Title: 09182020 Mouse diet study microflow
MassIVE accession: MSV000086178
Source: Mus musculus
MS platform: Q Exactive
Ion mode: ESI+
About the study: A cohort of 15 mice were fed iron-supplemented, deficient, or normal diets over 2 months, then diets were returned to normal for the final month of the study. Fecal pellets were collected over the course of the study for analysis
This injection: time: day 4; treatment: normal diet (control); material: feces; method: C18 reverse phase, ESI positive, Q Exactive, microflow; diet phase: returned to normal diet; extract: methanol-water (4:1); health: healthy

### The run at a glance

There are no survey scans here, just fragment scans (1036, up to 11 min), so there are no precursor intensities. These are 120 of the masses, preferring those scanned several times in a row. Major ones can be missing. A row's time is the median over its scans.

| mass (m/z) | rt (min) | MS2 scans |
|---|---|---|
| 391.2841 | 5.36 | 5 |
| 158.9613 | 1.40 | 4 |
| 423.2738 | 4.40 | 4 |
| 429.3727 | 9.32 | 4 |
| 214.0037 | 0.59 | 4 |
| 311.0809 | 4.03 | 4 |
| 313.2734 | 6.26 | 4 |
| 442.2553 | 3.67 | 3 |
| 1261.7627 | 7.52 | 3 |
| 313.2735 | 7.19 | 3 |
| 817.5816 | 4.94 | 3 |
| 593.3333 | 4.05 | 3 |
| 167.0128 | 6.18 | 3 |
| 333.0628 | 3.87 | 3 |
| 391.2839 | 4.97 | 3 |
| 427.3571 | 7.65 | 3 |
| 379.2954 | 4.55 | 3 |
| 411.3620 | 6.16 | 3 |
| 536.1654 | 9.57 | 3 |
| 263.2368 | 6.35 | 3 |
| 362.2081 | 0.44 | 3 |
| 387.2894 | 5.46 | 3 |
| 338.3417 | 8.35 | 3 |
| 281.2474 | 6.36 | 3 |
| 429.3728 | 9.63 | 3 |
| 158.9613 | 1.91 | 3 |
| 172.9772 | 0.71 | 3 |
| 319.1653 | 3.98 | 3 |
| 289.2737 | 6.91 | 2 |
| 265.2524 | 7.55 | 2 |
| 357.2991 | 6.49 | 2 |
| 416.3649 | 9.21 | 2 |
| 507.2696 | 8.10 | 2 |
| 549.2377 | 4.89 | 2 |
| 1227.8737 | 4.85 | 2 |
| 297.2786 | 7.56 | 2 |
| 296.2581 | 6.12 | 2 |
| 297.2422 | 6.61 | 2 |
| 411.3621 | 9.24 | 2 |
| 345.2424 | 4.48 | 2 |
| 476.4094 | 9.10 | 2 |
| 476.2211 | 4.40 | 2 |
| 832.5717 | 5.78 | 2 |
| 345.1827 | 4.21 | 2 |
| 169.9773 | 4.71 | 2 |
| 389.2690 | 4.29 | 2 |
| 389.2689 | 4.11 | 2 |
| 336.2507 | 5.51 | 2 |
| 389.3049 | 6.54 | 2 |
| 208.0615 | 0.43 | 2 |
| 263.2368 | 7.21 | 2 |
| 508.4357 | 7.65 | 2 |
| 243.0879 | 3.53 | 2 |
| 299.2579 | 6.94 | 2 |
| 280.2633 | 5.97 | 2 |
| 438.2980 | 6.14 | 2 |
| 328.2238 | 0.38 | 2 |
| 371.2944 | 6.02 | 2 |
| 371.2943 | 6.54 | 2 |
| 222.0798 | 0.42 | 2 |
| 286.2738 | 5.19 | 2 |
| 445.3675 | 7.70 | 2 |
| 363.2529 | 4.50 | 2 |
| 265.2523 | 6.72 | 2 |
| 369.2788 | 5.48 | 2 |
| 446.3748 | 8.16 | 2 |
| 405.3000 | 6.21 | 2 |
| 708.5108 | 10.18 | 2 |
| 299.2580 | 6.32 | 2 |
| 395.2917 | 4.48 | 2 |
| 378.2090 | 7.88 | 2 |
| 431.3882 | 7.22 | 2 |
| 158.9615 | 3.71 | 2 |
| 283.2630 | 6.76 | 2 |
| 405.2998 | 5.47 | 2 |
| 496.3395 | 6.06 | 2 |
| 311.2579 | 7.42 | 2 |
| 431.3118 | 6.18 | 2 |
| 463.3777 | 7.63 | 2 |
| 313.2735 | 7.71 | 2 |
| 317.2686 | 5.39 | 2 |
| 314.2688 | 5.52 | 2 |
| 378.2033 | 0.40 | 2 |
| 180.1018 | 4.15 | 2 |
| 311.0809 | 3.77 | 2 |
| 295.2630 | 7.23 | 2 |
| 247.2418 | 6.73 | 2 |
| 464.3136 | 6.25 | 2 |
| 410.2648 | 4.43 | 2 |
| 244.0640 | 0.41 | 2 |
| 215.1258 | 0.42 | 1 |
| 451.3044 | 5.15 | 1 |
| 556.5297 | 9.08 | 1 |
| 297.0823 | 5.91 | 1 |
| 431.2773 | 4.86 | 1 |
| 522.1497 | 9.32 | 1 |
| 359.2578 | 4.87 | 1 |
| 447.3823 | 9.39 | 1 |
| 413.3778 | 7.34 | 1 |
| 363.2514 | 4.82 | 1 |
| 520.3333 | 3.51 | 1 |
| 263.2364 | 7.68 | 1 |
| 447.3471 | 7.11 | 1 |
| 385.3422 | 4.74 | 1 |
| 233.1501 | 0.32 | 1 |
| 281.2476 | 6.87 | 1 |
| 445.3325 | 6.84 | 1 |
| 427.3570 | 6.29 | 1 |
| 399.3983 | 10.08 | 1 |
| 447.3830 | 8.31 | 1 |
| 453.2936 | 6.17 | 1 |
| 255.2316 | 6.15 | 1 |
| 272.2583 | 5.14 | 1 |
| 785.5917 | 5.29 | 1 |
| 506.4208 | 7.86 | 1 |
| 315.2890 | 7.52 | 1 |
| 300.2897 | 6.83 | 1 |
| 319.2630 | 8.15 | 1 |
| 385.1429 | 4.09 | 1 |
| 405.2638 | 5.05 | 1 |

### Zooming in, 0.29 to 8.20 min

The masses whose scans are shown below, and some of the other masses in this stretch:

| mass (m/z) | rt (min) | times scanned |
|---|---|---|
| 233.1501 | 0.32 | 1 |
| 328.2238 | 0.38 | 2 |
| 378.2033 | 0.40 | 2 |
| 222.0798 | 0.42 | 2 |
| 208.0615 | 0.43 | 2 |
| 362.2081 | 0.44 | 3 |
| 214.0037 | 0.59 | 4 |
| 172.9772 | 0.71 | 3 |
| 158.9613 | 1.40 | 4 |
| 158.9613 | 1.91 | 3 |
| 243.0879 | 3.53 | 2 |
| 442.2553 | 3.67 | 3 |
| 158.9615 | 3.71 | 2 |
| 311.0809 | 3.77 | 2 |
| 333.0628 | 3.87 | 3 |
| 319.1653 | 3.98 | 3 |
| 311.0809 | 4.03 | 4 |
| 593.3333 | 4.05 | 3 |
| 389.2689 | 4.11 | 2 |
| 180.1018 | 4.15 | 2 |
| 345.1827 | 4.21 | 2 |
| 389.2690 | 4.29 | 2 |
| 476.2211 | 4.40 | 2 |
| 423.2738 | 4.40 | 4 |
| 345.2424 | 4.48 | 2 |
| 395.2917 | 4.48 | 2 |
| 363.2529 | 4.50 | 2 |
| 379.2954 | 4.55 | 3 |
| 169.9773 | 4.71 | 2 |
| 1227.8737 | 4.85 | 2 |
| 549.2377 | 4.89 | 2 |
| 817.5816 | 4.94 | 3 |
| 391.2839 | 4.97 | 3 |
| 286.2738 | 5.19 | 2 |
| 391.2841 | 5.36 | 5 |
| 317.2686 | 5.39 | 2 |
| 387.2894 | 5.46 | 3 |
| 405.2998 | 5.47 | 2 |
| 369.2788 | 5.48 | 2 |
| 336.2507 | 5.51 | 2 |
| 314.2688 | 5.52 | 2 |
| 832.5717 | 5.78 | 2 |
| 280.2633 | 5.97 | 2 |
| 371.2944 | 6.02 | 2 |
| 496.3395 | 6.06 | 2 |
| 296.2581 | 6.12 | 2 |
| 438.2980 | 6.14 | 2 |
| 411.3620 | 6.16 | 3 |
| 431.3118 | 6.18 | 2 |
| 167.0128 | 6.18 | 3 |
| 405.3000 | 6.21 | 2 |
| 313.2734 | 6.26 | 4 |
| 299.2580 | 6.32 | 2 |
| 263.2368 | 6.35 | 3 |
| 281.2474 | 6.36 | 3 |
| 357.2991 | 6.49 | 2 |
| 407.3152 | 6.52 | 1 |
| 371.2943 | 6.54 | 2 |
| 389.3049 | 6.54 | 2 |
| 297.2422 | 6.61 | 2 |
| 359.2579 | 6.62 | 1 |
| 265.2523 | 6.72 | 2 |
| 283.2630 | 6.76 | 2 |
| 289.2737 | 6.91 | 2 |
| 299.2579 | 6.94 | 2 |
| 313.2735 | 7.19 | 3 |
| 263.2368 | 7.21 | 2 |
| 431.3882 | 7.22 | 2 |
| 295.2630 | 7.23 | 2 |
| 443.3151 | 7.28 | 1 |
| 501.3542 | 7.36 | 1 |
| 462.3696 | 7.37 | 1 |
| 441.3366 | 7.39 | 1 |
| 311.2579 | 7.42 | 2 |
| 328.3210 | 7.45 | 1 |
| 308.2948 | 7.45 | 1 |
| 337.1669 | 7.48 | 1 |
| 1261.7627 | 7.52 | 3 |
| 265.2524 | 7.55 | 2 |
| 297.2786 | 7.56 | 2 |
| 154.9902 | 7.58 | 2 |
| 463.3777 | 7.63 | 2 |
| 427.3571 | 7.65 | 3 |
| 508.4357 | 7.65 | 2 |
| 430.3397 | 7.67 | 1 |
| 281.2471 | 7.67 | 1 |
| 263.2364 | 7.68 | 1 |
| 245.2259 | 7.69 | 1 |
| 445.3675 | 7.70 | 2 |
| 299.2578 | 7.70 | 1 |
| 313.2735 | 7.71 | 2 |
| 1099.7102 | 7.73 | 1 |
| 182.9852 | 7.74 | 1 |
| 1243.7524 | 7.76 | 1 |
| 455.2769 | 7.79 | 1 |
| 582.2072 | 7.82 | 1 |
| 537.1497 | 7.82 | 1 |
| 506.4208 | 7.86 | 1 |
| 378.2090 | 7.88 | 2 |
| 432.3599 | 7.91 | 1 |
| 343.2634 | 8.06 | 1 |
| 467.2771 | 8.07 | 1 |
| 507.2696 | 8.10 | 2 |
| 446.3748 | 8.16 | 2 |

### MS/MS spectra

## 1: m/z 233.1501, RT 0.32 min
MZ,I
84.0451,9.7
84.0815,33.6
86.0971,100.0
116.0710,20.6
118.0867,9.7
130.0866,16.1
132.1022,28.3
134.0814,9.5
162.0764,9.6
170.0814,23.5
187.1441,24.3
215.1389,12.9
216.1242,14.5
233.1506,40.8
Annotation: Likely formula C10H20N2O4 ([M+H]+, ion C10H21N2O4+). Estimated probability 0.95. Class: Carboxylic acids and derivatives.
Peaks:
  84.0451 = C4H6NO+ loss of C6H15NO3
  84.0815 = C5H10N+ loss of C5H11NO4
  86.0971 = C5H12N+ loss of C5H9NO4
  116.0710 = C5H10NO2+ loss of C5H11NO2
  118.0867 = C5H12NO2+ loss of C5H9NO2
  130.0866 = C6H12NO2+ loss of C4H9NO2
  132.1022 = C6H14NO2+ loss of C4H7NO2
  134.0814 = C5H12NO3+ loss of C5H9NO
  162.0764 = C6H12NO4+ loss of C4H9N
  170.0814 = C8H12NO3+
  187.1441 = C9H19N2O2+ loss of CH2O2
  215.1389 = C10H19N2O3+ loss of H2O
  216.1242 = C10H18NO4+ loss of NH3
  233.1506 = C10H21N2O4+ precursor

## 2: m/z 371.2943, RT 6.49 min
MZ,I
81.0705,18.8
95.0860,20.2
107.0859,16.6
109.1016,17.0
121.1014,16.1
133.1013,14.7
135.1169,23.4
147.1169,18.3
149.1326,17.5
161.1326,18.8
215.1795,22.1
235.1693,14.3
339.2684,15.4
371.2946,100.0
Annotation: Composition C25H39O2+; not identified further. Estimated probability 1.00. Class: Steroids and steroid derivatives.
Peaks:
  81.0705 = C6H9+
  95.0860 = C7H11+
  107.0859 = C8H11+
  109.1016 = C8H13+
  133.1013 = C10H13+
  135.1169 = C10H15+
  147.1169 = C11H15+
  149.1326 = C11H17+
  161.1326 = C12H17+
  215.1795 = C16H23+ loss of C9H16O2
  235.1693 = C15H23O2+ loss of C10H16
  339.2684 = C24H35O+ loss of CH4O
  371.2946 = C25H39O2+ precursor

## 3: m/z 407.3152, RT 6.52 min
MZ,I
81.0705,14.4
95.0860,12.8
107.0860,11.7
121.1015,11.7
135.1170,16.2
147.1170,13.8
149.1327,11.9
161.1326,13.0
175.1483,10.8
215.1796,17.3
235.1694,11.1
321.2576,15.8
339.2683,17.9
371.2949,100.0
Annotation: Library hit: Methyl Deoxycholate; C25H42O4; [M+H]+; COC(=O)CCC(C)C1CCC2C3CCC4CC(O)CCC4(C)C3CC(O)C12C. Belongs to Lipids and lipid-like molecules / Steroids and steroid derivatives.
Peaks:
  81.0705 = C6H9+
  95.0860 = C7H11+
  107.0860 = C8H11+
  135.1170 = C10H15+
  147.1170 = C11H15+
  149.1327 = C11H17+
  161.1326 = C12H17+
  175.1483 = C13H19+
  215.1796 = C16H23+ loss of C9H20O4
  235.1694 = C15H23O2+ loss of C10H20O2
  321.2576 = C24H33+
  339.2683 = C24H35O+
  371.2949 = C25H39O2+ loss of 2 H2O

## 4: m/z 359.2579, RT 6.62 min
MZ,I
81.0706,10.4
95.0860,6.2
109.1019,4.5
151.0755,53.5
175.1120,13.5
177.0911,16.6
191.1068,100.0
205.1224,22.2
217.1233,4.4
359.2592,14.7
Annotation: Composition C23H35O3+; not identified further. Estimated probability 1.00.
Peaks:
  81.0706 = C6H9+
  95.0860 = C7H11+
  109.1019 = C8H13+
  151.0755 = C9H11O2+
  175.1120 = C12H15O+ loss of C11H20O2
  177.0911 = C11H13O2+ loss of C12H22O
  191.1068 = C12H15O2+ loss of C11H20O
  205.1224 = C13H17O2+ loss of C10H18O
  217.1233 = C14H17O2+ loss of C9H18O
  359.2592 = C23H35O3+ precursor

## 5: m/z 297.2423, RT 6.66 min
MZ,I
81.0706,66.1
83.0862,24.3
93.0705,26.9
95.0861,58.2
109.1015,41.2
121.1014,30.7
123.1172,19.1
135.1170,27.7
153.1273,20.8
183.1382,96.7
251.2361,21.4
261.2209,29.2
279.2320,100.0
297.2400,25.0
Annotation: Composition C18H33O3+; not identified further. Estimated probability 1.00.
Peaks:
  81.0706 = C6H9+
  83.0862 = C6H11+
  93.0705 = C7H9+
  95.0861 = C7H11+
  109.1015 = C8H13+ loss of C10H20O3
  123.1172 = C9H15+ loss of C9H18O3
  135.1170 = C10H15+ loss of C8H18O3
  153.1273 = C10H17O+ loss of C8H16O2
  183.1382 = C11H19O2+ loss of C7H14O
  261.2209 = C18H29O+ loss of 2 H2O
  279.2320 = C18H31O2+ loss of H2O
  297.2400 = C18H33O3+ precursor

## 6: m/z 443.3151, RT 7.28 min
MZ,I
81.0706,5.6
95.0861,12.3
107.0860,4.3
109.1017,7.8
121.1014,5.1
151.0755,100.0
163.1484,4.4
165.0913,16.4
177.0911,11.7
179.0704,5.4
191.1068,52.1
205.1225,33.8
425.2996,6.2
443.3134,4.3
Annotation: Tentatively CC(=CCCC1(C)CCc2c(C)c(O)cc(C)c2O1)CCC=C(C)CCCC(C)C(=O)O or a related isomer (C28H42O4, [M+H]+). Estimated probability 0.51. Class: Prenol lipids.
Chance of each structure for C28H42O4 [M+H]+:
  CC(=CCCC1(C)CCc2c(C)c(O)cc(C)c2O1)CCC=C(C)CCCC(C)C(=O)O: 8%
  COc1cc(C)c2c(c1)CCC(C)(CCC=C(C)CCC=C(C)CCCC(C)C(=O)O)O2: 8%
  CC(=CCCC1(C)CCc2cc(O)c(C)c(C)c2O1)CCC=C(C)CCCC(C)C(=O)O (in silico): 7%
  COC(=O)C(C)CCCC(C)=CCCC(C)=CCCC1(C)CCc2cc(O)cc(C)c2O1: 4%
  other: 73%
Peaks:
  81.0706 = C6H9+
  95.0861 = C7H11+
  107.0860 = C8H11+
  109.1017 = C8H13+
  151.0755 = C9H11O2+
  163.1484 = C12H19+
  165.0913 = C10H13O2+
  177.0911 = C11H13O2+
  179.0704 = C10H11O3+
  191.1068 = C12H15O2+
  205.1225 = C13H17O2+
  443.3134 = C28H43O4+ precursor

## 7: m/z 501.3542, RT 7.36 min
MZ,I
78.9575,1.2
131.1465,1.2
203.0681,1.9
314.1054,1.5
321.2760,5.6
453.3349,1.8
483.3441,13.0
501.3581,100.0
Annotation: Likely formula C29H50O5 ([M+Na]+, ion C29H50NaO5+). Estimated probability 0.83.
Peaks:
  203.0681 = C10H12NaO3+
  453.3349 = C28H46NaO3+ loss of CH4O2
  483.3441 = C29H48NaO4+ loss of H2O
  501.3581 = C29H50NaO5+ precursor

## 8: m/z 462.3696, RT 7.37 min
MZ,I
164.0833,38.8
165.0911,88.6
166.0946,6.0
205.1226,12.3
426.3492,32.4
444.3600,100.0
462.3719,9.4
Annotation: Neutral losses: H2O to 444.3600, 2 H2O to 426.3492. Formula candidates: C27H48N3O3+, score 0.79; C25H53NO4P+, score 0.09. If right, neutral C27H47N3O3, [M+H]+. Under C27H48N3O3+: peaks explained: 444.3600 C27H46N3O2+, 426.3492 C27H44N3O+, 205.1226 C13H17O2+, 165.0911 C10H13O2+. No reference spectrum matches.

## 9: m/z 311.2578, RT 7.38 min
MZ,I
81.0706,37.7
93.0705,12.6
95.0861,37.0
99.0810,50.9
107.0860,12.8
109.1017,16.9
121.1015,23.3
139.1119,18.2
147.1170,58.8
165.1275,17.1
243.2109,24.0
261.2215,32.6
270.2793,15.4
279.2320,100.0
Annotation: A weak lead: FA 18:2;O methyl ester, C19H34O3, [M+H]+. Estimated probability 0.53.
Peaks:
  81.0706 = C6H9+
  93.0705 = C7H9+
  95.0861 = C7H11+
  99.0810 = C6H11O+
  107.0860 = C8H11+
  109.1017 = C8H13+
  139.1119 = C9H15O+ loss of C10H20O2
  147.1170 = C11H15+
  165.1275 = C11H17O+ loss of C8H18O2
  243.2109 = C18H27+
  261.2215 = C18H29O+
  279.2320 = C18H31O2+ loss of CH4O

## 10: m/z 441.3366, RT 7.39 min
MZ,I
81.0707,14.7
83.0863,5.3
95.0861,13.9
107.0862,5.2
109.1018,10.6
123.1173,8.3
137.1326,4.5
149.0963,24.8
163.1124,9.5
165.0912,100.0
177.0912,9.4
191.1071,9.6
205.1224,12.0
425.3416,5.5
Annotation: Tentatively 13'-hydroxy-alpha-tocotrienol, CC(=CCCC(C)=CCCC(C)=CCCC1(C)CCc2c(C)c(O)c(C)c(C)c2O1)CO or a related isomer (C29H44O3, [M+H]+). Estimated probability 0.51. Class: Prenol lipids.
Chance of each structure for C29H44O3 [M+H]+:
  13'-hydroxy-alpha-tocotrienol, CC(=CCCC(C)=CCCC(C)=CCCC1(C)CCc2c(C)c(O)c(C)c(C)c2O1)CO: 34%
  Vatiquinone, CC(C)=CCCC(C)=CCCC(C)=CCCC(C)(O)CCC1=C(C)C(=O)C(C)=C(C)C1=O: 6%
  other: 60%
Peaks:
  81.0707 = C6H9+
  83.0863 = C6H11+
  95.0861 = C7H11+
  107.0862 = C8H11+
  109.1018 = C8H13+
  123.1173 = C9H15+
  137.1326 = C10H17+
  149.0963 = C10H13O+
  163.1124 = C11H15O+
  165.0912 = C10H13O2+
  177.0912 = C11H13O2+
  191.1071 = C12H15O2+
  205.1224 = C13H17O2+

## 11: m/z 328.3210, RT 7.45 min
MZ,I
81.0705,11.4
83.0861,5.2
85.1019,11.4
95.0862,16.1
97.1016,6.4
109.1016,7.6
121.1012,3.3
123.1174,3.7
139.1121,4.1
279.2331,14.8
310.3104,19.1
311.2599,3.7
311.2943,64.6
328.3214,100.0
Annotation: Likely NAE 18:0, CCCCCCCCCCCCCCCCCC(=O)NCCO or a close isomer (C20H41NO2, [M+H]+). Estimated probability 0.80. Class: Organonitrogen compounds.
Peaks:
  81.0705 = C6H9+
  83.0861 = C6H11+
  85.1019 = C6H13+
  95.0862 = C7H11+
  97.1016 = C7H13+
  109.1016 = C8H13+
  123.1174 = C9H15+
  139.1121 = C9H15O+
  310.3104 = C20H40NO+ loss of H2O
  311.2943 = C20H39O2+ loss of NH3
  328.3214 = C20H42NO2+ precursor

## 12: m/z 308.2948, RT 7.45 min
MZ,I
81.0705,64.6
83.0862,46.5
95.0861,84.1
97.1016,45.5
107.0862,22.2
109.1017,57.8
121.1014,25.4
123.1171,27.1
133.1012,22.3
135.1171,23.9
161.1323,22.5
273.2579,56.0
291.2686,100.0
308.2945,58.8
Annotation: A weak lead: FA 20:2 amide, C20H37NO, [M+H]+. Estimated probability 0.50.
Peaks:
  81.0705 = C6H9+
  83.0862 = C6H11+
  95.0861 = C7H11+
  97.1016 = C7H13+
  107.0862 = C8H11+
  109.1017 = C8H13+ loss of C12H25NO
  123.1171 = C9H15+ loss of C11H23NO
  133.1012 = C10H13+
  135.1171 = C10H15+ loss of C10H23NO
  161.1323 = C12H17+
  273.2579 = C20H33+ loss of H2O + NH3
  291.2686 = C20H35O+ loss of NH3
  308.2945 = C20H38NO+ precursor

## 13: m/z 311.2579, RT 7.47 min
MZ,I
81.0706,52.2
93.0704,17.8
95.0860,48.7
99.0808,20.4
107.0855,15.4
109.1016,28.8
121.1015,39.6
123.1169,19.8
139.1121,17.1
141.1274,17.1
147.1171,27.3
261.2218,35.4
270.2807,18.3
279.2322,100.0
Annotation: Composition C19H35O3+; not identified further. Estimated probability 1.00.
Peaks:
  81.0706 = C6H9+
  93.0704 = C7H9+
  95.0860 = C7H11+
  99.0808 = C6H11O+
  107.0855 = C8H11+
  109.1016 = C8H13+
  123.1169 = C9H15+ loss of C10H20O3
  139.1121 = C9H15O+ loss of C10H20O2
  141.1274 = C9H17O+ loss of C10H18O2
  147.1171 = C11H15+
  261.2218 = C18H29O+
  279.2322 = C18H31O2+ loss of CH4O

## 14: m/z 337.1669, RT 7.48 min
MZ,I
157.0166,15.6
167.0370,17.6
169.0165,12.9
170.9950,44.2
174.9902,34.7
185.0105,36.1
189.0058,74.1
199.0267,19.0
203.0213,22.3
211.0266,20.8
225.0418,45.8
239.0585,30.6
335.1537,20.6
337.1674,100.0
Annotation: Likely metal adduct ion. Estimated probability 0.88.

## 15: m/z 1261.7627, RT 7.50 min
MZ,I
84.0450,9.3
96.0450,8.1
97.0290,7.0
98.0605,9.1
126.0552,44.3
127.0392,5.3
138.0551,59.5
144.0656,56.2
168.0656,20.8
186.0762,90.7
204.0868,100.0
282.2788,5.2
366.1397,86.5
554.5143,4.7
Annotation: By mass alone: 168.0656 C8H10NO3+, 144.0656 C6H10NO3+, 138.0551 C7H8NO2+, 127.0392 C6H7O3+, 126.0552 C6H8NO2+, 98.0605 C5H8NO+, 97.0290 C5H5O2+, 96.0450 C5H6NO+, 84.0450 C4H6NO+. Formula: undetermined. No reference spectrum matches.

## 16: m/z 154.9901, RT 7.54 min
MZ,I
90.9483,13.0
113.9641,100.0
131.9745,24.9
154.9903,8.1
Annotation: Likely iron adduct ion: FeC4H7N2O+. Estimated probability 0.86.

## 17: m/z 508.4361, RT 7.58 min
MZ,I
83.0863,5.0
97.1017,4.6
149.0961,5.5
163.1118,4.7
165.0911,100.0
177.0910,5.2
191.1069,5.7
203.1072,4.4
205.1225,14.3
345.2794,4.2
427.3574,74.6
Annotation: Likely formula C31H54O4 ([M+NH4]+, ion C31H58NO4+). Estimated probability 0.86. Class: Prenol lipids.
Peaks:
  83.0863 = C6H11+
  97.1017 = C7H13+
  149.0961 = C10H13O+
  163.1118 = C11H15O+
  165.0911 = C10H13O2+
  177.0910 = C11H13O2+
  191.1069 = C12H15O2+
  203.1072 = C13H15O2+
  205.1225 = C13H17O2+
  427.3574 = C29H47O2+

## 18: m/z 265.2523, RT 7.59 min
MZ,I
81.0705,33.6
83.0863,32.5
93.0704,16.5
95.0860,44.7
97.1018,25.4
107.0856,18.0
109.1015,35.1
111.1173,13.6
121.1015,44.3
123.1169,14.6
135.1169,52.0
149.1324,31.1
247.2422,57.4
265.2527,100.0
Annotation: Composition C18H33O+; not identified further. Estimated probability 1.00.
Peaks:
  81.0705 = C6H9+ loss of C12H24O
  83.0863 = C6H11+ loss of C12H22O
  93.0704 = C7H9+ loss of C11H24O
  95.0860 = C7H11+ loss of C11H22O
  97.1018 = C7H13+ loss of C11H20O
  107.0856 = C8H11+ loss of C10H22O
  109.1015 = C8H13+ loss of C10H20O
  111.1173 = C8H15+ loss of C10H18O
  123.1169 = C9H15+ loss of C9H18O
  135.1169 = C10H15+ loss of C8H18O
  149.1324 = C11H17+ loss of C7H16O
  247.2422 = C18H31+ loss of H2O
  265.2527 = C18H33O+ precursor

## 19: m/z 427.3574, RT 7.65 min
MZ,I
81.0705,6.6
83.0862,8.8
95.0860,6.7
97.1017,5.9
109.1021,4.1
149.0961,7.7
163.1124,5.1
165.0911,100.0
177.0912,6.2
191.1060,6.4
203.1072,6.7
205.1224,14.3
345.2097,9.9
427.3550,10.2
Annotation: Composition C29H47O2+; not identified further. Estimated probability 1.00. Class: Prenol lipids.
Chance of each structure for C29H46O2 [M+H]+:
  CC(C)=CCCC(C)=CCCC(C)CCCC1(C)CCc2c(C)c(O)c(C)c(C)c2O1: 46%
  CC(C)=CCCC(C)=CCCC(C)=CCCC(C)CCc1c(C)c(O)c(C)c(C)c1O: 6%
  other: 48%
Peaks:
  81.0705 = C6H9+
  83.0862 = C6H11+
  95.0860 = C7H11+
  97.1017 = C7H13+
  109.1021 = C8H13+
  149.0961 = C10H13O+
  163.1124 = C11H15O+
  165.0911 = C10H13O2+
  177.0912 = C11H13O2+
  191.1060 = C12H15O2+
  203.1072 = C13H15O2+
  205.1224 = C13H17O2+
  427.3550 = C29H47O2+ precursor

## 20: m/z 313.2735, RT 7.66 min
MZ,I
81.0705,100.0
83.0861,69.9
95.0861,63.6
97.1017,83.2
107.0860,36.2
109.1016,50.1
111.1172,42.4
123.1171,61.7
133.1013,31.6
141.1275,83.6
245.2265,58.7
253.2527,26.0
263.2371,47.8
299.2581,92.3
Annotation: Composition C19H37O3+; not identified further. Estimated probability 0.99.
Peaks:
  81.0705 = C6H9+
  83.0861 = C6H11+
  95.0861 = C7H11+
  97.1017 = C7H13+
  107.0860 = C8H11+
  109.1016 = C8H13+
  111.1172 = C8H15+
  123.1171 = C9H15+ loss of C10H22O3
  133.1013 = C10H13+
  141.1275 = C9H17O+ loss of C10H20O2
  245.2265 = C18H29+
  253.2527 = C17H33O+ loss of C2H4O2
  263.2371 = C18H31O+
  299.2581 = C18H35O3+ loss of CH2

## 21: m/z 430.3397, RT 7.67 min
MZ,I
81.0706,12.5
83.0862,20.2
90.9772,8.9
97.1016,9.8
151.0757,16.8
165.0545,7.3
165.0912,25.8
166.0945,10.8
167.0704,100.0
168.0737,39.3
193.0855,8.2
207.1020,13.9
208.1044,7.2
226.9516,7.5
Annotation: Ion formula probably C28H45O3+. What was isolated is the M+1 isotope of that ion. Estimated probability 0.84.

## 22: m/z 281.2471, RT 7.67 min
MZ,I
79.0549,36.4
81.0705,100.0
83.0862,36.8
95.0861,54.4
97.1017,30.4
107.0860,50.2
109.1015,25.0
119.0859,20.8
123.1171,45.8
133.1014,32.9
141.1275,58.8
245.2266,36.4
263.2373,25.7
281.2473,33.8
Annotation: Composition C18H33O2+; not identified further. Estimated probability 1.00. Class: Fatty Acyls.
Peaks:
  79.0549 = C6H7+
  81.0705 = C6H9+
  83.0862 = C6H11+ loss of C12H22O2
  95.0861 = C7H11+ loss of C11H22O2
  97.1017 = C7H13+ loss of C11H20O2
  107.0860 = C8H11+ loss of C10H22O2
  109.1015 = C8H13+ loss of C10H20O2
  119.0859 = C9H11+
  123.1171 = C9H15+ loss of C9H18O2
  133.1014 = C10H13+
  141.1275 = C9H17O+ loss of C9H16O
  245.2266 = C18H29+ loss of 2 H2O
  263.2373 = C18H31O+ loss of H2O
  281.2473 = C18H33O2+ precursor

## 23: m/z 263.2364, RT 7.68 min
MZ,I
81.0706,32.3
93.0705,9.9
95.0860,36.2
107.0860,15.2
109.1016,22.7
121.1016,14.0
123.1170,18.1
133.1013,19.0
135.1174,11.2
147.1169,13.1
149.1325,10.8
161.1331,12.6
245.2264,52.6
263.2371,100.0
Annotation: Composition C18H31O+; not identified further. Estimated probability 1.00. Class: Fatty Acyls.
Peaks:
  81.0706 = C6H9+ loss of C12H22O
  93.0705 = C7H9+ loss of C11H22O
  95.0860 = C7H11+ loss of C11H20O
  107.0860 = C8H11+ loss of C10H20O
  109.1016 = C8H13+ loss of C10H18O
  123.1170 = C9H15+ loss of C9H16O
  133.1013 = C10H13+ loss of C8H18O
  135.1174 = C10H15+ loss of C8H16O
  147.1169 = C11H15+ loss of C7H16O
  149.1325 = C11H17+ loss of C7H14O
  161.1331 = C12H17+ loss of C6H14O
  245.2264 = C18H29+ loss of H2O
  263.2371 = C18H31O+ precursor

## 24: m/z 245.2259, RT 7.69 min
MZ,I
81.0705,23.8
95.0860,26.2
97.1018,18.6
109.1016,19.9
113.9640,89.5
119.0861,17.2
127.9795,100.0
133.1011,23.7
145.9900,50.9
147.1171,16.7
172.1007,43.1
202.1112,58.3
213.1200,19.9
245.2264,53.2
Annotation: Composition C18H29+; not identified further. Possibly formed in the source. Some main peaks are unassigned, so the spectrum may be mixed.

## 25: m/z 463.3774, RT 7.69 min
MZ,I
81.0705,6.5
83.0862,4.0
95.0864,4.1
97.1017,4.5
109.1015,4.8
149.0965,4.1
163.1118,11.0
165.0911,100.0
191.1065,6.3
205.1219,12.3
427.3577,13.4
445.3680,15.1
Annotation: Composition C29H51O4+; not identified further. Estimated probability 1.00. Class: Prenol lipids.
Peaks:
  81.0705 = C6H9+
  83.0862 = C6H11+
  95.0864 = C7H11+
  97.1017 = C7H13+
  109.1015 = C8H13+
  149.0965 = C10H13O+
  163.1118 = C11H15O+
  165.0911 = C10H13O2+
  191.1065 = C12H15O2+
  205.1219 = C13H17O2+
  427.3577 = C29H47O2+ loss of 2 H2O
  445.3680 = C29H49O3+ loss of H2O

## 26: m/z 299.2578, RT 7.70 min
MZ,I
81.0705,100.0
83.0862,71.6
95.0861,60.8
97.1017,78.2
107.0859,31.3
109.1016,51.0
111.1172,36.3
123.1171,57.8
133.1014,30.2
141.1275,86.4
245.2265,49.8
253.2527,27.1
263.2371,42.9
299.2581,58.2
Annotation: Likely formula C18H34O3 ([M+H]+, ion C18H35O3+). Estimated probability 0.81.
Chance of each structure for C18H34O3 [M+H]+:
  FA 18:1+1O, CCCCCCCCC1OC1CCCCCCCC(=O)O: 16%
  10-Oxooctadecanoic acid, CCCCCCCCC(=O)CCCCCCCCC(=O)O: 5%
  12-Oxooctadecanoic acid, CCCCCCC(=O)CCCCCCCCCCC(=O)O: 4%
  other: 75%
Peaks:
  81.0705 = C6H9+
  83.0862 = C6H11+
  95.0861 = C7H11+
  97.1017 = C7H13+
  107.0859 = C8H11+
  109.1016 = C8H13+ loss of C10H22O3
  111.1172 = C8H15+ loss of C10H20O3
  123.1171 = C9H15+ loss of C9H20O3
  133.1014 = C10H13+
  141.1275 = C9H17O+ loss of C9H18O2
  245.2265 = C18H29+ loss of 3 H2O
  253.2527 = C17H33O+ loss of CH2O2
  263.2371 = C18H31O+ loss of 2 H2O
  299.2581 = C18H35O3+ precursor

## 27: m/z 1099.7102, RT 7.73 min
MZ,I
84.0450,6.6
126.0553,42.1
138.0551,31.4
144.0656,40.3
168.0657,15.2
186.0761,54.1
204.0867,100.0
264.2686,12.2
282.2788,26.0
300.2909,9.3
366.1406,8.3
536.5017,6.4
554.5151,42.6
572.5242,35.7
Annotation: Ion formula probably C54H103N2O20+. Estimated probability 0.80.
Peaks:
  84.0450 = C4H6NO+
  126.0553 = C6H8NO2+
  138.0551 = C7H8NO2+
  144.0656 = C6H10NO3+
  168.0657 = C8H10NO3+
  186.0761 = C8H12NO4+
  204.0867 = C8H14NO5+
  264.2686 = C18H34N+
  282.2788 = C18H36NO+
  300.2909 = C18H38NO2+
  366.1406 = C14H24NO10+

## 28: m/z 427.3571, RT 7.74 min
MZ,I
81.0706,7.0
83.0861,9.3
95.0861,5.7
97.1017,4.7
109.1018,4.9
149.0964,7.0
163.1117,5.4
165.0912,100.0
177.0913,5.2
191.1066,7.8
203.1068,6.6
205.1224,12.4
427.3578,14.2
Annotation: Composition C29H47O2+; not identified further. Estimated probability 1.00. Class: Prenol lipids.
Peaks:
  81.0706 = C6H9+
  83.0861 = C6H11+
  95.0861 = C7H11+
  97.1017 = C7H13+
  109.1018 = C8H13+
  149.0964 = C10H13O+
  163.1117 = C11H15O+
  165.0912 = C10H13O2+
  177.0913 = C11H13O2+
  191.1066 = C12H15O2+
  203.1068 = C13H15O2+
  205.1224 = C13H17O2+
  427.3578 = C29H47O2+ precursor

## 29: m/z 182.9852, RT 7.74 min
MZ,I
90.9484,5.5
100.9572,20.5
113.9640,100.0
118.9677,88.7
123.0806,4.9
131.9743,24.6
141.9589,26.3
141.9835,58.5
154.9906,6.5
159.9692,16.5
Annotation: Likely iron adduct ion: FeC5H7N2O2+. Estimated probability 0.93.

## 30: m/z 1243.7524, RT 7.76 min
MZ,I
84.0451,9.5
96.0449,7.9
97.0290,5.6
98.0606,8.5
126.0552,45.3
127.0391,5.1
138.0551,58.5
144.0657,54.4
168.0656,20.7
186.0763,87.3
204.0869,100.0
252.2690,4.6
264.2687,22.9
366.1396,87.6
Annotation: Tentatively iGb4Cer t18:0/16:1, CCCCCCC=CCCCCCCCC(=O)NC(COC1OC(CO)C(OC2OC(CO)C(O)C(OC3OC(CO)C(O)C(OC4OC(CO)C(O)C(O)C4NC(C)=O)C3O)C2O)C(O)C1O)C(O)C(O)CCCCCCCCCCCCCC or a related isomer (C60H110N2O24, [M+H]+). Estimated probability 0.52. Class: Sphingolipids.
Peaks:
  84.0451 = C4H6NO+
  96.0449 = C5H6NO+
  97.0290 = C5H5O2+
  98.0606 = C5H8NO+
  126.0552 = C6H8NO2+
  127.0391 = C6H7O3+
  138.0551 = C7H8NO2+
  144.0657 = C6H10NO3+
  168.0656 = C8H10NO3+
  186.0763 = C8H12NO4+
  204.0869 = C8H14NO5+
  252.2690 = C17H34N+
  264.2687 = C18H34N+
  366.1396 = C14H24NO10+

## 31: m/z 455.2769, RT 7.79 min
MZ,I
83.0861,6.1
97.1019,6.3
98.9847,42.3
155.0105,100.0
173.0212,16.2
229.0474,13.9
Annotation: A weak lead: LPG O-15:1, C21H43O8P, [M+H]+. Estimated probability 0.50.
Peaks:
  83.0861 = C6H11+
  97.1019 = C7H13+
  98.9847 = H4O4P+
  155.0105 = C3H8O5P+
  173.0212 = C3H10O6P+
  229.0474 = C6H14O7P+

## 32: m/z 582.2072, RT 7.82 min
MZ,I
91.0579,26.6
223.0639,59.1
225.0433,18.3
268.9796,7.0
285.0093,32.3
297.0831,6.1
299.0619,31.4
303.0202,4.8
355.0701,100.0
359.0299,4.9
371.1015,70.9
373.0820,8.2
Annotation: Likely siloxane background ion. Estimated probability 0.95.

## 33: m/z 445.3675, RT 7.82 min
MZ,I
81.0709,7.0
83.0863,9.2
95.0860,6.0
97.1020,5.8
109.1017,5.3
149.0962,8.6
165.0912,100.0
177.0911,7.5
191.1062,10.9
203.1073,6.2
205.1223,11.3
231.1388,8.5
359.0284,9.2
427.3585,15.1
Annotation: Composition C29H49O3+; not identified further. Estimated probability 1.00.
Peaks:
  81.0709 = C6H9+
  83.0863 = C6H11+
  95.0860 = C7H11+
  97.1020 = C7H13+
  109.1017 = C8H13+
  149.0962 = C10H13O+
  165.0912 = C10H13O2+
  177.0911 = C11H13O2+
  191.1062 = C12H15O2+
  203.1073 = C13H15O2+
  205.1223 = C13H17O2+
  231.1388 = C15H19O2+
  427.3585 = C29H47O2+ loss of H2O

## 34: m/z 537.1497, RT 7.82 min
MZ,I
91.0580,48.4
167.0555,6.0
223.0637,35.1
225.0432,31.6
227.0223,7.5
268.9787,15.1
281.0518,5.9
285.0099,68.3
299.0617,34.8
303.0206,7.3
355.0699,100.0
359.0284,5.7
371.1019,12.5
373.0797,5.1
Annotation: Likely siloxane background ion. Estimated probability 0.95.

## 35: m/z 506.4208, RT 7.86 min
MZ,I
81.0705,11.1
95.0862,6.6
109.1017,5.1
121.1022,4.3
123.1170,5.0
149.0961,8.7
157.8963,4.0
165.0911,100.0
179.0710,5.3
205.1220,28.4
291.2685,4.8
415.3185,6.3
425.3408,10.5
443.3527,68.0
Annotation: Ion formula probably C31H56NO4+. Estimated probability 0.62.
Chance of each structure for C31H52O4 [M+NH4]+:
  CCOC(=O)C(C)CCCC(C)CCCC(C)CCCC1(C)CCc2c(C)c(O)c(C)c(C)c2O1 (in silico): 16%
  other: 84%
Peaks:
  81.0705 = C6H9+
  95.0862 = C7H11+
  109.1017 = C8H13+
  123.1170 = C9H15+
  149.0961 = C10H13O+
  165.0911 = C10H13O2+
  179.0710 = C10H11O3+
  205.1220 = C13H17O2+
  291.2685 = C20H35O+
  443.3527 = C29H47O3+

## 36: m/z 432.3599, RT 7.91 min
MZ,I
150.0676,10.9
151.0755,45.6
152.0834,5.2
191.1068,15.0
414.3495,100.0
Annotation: Neutral losses: H2O to 414.3495. Formula candidates: C24H51NO3P+, score 0.18. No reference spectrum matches.

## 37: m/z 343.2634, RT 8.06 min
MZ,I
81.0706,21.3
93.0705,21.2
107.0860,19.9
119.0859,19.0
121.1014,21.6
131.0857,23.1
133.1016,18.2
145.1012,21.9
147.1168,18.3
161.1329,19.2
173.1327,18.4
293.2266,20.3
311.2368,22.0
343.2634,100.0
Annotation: A weak lead: FA 22:6 methyl ester, C23H34O2, [M+H]+. Estimated probability 0.50.
Peaks:
  81.0706 = C6H9+
  93.0705 = C7H9+
  107.0860 = C8H11+
  119.0859 = C9H11+
  131.0857 = C10H11+
  133.1016 = C10H13+
  145.1012 = C11H13+ loss of C12H22O2
  147.1168 = C11H15+ loss of C12H20O2
  161.1329 = C12H17+ loss of C11H18O2
  173.1327 = C13H17+ loss of C10H18O2
  293.2266 = C22H29+
  311.2368 = C22H31O+ loss of CH4O
  343.2634 = C23H35O2+ precursor

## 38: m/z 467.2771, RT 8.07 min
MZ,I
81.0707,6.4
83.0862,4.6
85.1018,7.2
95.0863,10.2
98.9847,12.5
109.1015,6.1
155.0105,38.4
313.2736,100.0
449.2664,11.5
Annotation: Ion formula probably C22H44O8P+. Estimated probability 0.68.
Peaks:
  81.0707 = C6H9+
  83.0862 = C6H11+
  85.1018 = C6H13+
  95.0863 = C7H11+
  98.9847 = H4O4P+
  109.1015 = C8H13+
  155.0105 = C3H8O5P+
  313.2736 = C19H37O3+ loss of C3H7O5P
  449.2664 = C22H42O7P+ loss of H2O

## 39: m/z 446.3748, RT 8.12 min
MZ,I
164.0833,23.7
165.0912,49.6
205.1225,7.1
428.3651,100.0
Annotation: Neutral losses: H2O to 428.3651. Formula candidates: C27H48N3O2+, score 0.67. If right, neutral C27H47N3O2, [M+H]+. Under C27H48N3O2+: assigned product ions: 428.3651 C27H46N3O+, 205.1225 C13H17O2+, 165.0912 C10H13O2+. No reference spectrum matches.

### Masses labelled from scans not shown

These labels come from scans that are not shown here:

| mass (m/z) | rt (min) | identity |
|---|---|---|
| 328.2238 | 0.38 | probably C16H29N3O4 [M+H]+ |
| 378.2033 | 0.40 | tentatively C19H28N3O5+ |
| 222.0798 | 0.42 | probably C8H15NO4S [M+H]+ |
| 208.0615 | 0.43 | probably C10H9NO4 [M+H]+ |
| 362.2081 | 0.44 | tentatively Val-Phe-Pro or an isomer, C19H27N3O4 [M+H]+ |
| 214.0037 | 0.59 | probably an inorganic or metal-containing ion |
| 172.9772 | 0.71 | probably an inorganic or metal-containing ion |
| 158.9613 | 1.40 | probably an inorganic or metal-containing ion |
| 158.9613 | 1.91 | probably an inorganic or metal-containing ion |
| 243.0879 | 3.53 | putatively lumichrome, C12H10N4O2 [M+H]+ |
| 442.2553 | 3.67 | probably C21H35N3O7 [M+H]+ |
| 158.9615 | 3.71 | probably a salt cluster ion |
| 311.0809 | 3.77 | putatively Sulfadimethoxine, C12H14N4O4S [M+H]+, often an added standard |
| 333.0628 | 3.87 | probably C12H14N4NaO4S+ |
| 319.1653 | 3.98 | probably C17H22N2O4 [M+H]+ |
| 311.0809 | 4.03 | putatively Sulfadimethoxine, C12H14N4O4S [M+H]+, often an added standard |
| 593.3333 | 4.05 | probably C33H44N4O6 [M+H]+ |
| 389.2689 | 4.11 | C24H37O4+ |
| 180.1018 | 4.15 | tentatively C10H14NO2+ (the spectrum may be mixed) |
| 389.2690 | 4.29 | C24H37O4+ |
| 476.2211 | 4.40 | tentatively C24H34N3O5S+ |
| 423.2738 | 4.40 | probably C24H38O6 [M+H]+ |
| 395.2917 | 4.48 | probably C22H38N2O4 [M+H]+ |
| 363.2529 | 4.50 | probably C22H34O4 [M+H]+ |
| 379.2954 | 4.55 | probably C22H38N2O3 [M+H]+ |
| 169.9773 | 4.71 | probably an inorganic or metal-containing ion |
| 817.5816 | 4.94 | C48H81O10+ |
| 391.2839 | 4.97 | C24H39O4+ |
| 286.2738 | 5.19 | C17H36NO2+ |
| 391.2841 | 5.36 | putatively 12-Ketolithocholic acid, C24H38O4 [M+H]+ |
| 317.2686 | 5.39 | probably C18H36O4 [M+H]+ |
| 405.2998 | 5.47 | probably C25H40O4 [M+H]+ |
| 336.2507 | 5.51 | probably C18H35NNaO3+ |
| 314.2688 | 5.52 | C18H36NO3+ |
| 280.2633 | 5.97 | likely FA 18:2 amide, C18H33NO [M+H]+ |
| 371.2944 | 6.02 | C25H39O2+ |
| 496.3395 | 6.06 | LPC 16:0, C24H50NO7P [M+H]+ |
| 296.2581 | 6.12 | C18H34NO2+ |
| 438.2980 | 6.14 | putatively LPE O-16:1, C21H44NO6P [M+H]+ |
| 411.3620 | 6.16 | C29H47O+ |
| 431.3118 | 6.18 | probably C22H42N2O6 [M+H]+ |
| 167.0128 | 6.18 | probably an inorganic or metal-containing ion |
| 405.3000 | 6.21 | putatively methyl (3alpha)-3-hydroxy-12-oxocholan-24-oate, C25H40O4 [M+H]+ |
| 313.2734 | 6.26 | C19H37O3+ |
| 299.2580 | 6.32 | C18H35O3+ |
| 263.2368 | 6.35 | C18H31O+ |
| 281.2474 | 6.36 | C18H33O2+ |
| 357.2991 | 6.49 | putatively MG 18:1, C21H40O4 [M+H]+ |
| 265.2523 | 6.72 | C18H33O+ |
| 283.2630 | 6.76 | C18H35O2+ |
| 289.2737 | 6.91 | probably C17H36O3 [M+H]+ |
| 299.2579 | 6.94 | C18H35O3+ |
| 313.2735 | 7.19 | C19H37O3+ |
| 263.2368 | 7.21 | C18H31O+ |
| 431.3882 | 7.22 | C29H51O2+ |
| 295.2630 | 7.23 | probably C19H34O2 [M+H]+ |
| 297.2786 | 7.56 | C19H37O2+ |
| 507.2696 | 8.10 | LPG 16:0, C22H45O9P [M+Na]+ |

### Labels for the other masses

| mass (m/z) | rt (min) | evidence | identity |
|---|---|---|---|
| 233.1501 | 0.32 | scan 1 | probably C10H20N2O4 [M+H]+ |
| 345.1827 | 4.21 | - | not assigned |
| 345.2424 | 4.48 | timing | probably [M+H-H2O]+ of the molecule that gives 363.2529 (C22H34O4) |
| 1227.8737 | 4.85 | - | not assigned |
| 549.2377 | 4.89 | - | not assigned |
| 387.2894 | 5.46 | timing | probably [M+H-H2O]+ of the molecule that gives 405.2998 (C25H40O4) |
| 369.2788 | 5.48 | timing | probably [M+H-2H2O]+ of the molecule that gives 405.2998 (C25H40O4) |
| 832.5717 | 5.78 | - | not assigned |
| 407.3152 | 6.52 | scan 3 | putatively Methyl Deoxycholate, C25H42O4 [M+H]+ |
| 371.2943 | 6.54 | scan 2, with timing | probably [M+H-2H2O]+ of the molecule that gives 407.3152 (putatively Methyl Deoxycholate) |
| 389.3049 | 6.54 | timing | probably [M+H-H2O]+ of the molecule that gives 407.3152 (putatively Methyl Deoxycholate) |
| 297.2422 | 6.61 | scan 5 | C18H33O3+ |
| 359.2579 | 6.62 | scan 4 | C23H35O3+ |
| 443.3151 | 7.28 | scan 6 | tentatively CC(=CCCC1(C)CCc2c(C)c(O)cc(C)c2O1)CCC=C(C)CCCC(C)C(=O)O or an isomer, C28H42O4 [M+H]+ |
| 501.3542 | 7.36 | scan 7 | probably C29H50O5 [M+Na]+ |
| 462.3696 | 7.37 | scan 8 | not assigned |
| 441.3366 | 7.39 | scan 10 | tentatively 13'-hydroxy-alpha-tocotrienol or an isomer, C29H44O3 [M+H]+ |
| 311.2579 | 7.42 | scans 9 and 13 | tentatively FA 18:2;O methyl ester, C19H34O3 [M+H]+ |
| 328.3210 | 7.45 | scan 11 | likely NAE 18:0 or an isomer, C20H41NO2 [M+H]+ |
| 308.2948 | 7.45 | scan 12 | tentatively FA 20:2 amide, C20H37NO [M+H]+ |
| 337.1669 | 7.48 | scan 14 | probably a metal adduct ion |
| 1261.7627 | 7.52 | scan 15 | not assigned |
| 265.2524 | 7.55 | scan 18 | C18H33O+ |
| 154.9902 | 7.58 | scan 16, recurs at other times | probably an iron adduct ion (perhaps background, or a peak's tail) |
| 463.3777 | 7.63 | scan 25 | C29H51O4+ |
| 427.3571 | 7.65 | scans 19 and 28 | C29H47O2+ |
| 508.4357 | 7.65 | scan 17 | probably C31H54O4 [M+NH4]+ |
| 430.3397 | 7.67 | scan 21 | perhaps an isotope peak of C28H45O3+ |
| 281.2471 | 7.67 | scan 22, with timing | probably [M+H-H2O]+ of the molecule that gives 299.2578 (C18H34O3) |
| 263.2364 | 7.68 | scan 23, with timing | probably [M+H-2H2O]+ of the molecule that gives 299.2578 (C18H34O3) |
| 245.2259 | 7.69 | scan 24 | probably C18H29+ (the spectrum may be mixed) |
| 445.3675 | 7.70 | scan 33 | C29H49O3+ |
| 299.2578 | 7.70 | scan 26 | probably C18H34O3 [M+H]+ |
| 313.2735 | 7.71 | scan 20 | C19H37O3+ |
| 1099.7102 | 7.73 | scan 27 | tentatively C54H103N2O20+ |
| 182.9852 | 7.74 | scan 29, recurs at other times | probably an iron adduct ion (perhaps background, or a peak's tail) |
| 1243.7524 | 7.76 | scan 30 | tentatively iGb4Cer t18:0/16:1 or an isomer, C60H110N2O24 [M+H]+ |
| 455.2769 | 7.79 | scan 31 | tentatively LPG O-15:1, C21H43O8P [M+H]+ |
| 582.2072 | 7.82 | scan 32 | probably a siloxane background ion |
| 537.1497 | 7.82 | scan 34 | probably a siloxane background ion |
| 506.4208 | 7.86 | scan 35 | tentatively C31H56NO4+ |
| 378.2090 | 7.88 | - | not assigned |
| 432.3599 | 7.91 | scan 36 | not assigned |
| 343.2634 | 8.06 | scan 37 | tentatively FA 22:6 methyl ester, C23H34O2 [M+H]+ |
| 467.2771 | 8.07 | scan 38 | tentatively C22H44O8P+ |
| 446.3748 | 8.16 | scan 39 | not assigned |

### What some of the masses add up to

- At 4.50 min, 2 masses probably come from one molecule, C22H34O4: 363.2529 [M+H]+ and 345.2424 [M+H-H2O]+.
- At 5.47 min, 3 masses probably come from one molecule, C25H40O4: 405.2998 [M+H]+, 387.2894 [M+H-H2O]+ and 369.2788 [M+H-2H2O]+.
- At 6.52 min, 3 masses probably come from one molecule, putatively Methyl Deoxycholate (C25H42O4): 407.3152 [M+H]+, 389.3049 [M+H-H2O]+ and 371.2943 [M+H-2H2O]+.
- At 7.70 min, 3 masses probably come from one molecule, C18H34O3: 299.2578 [M+H]+, 281.2471 [M+H-H2O]+ and 263.2364 [M+H-2H2O]+.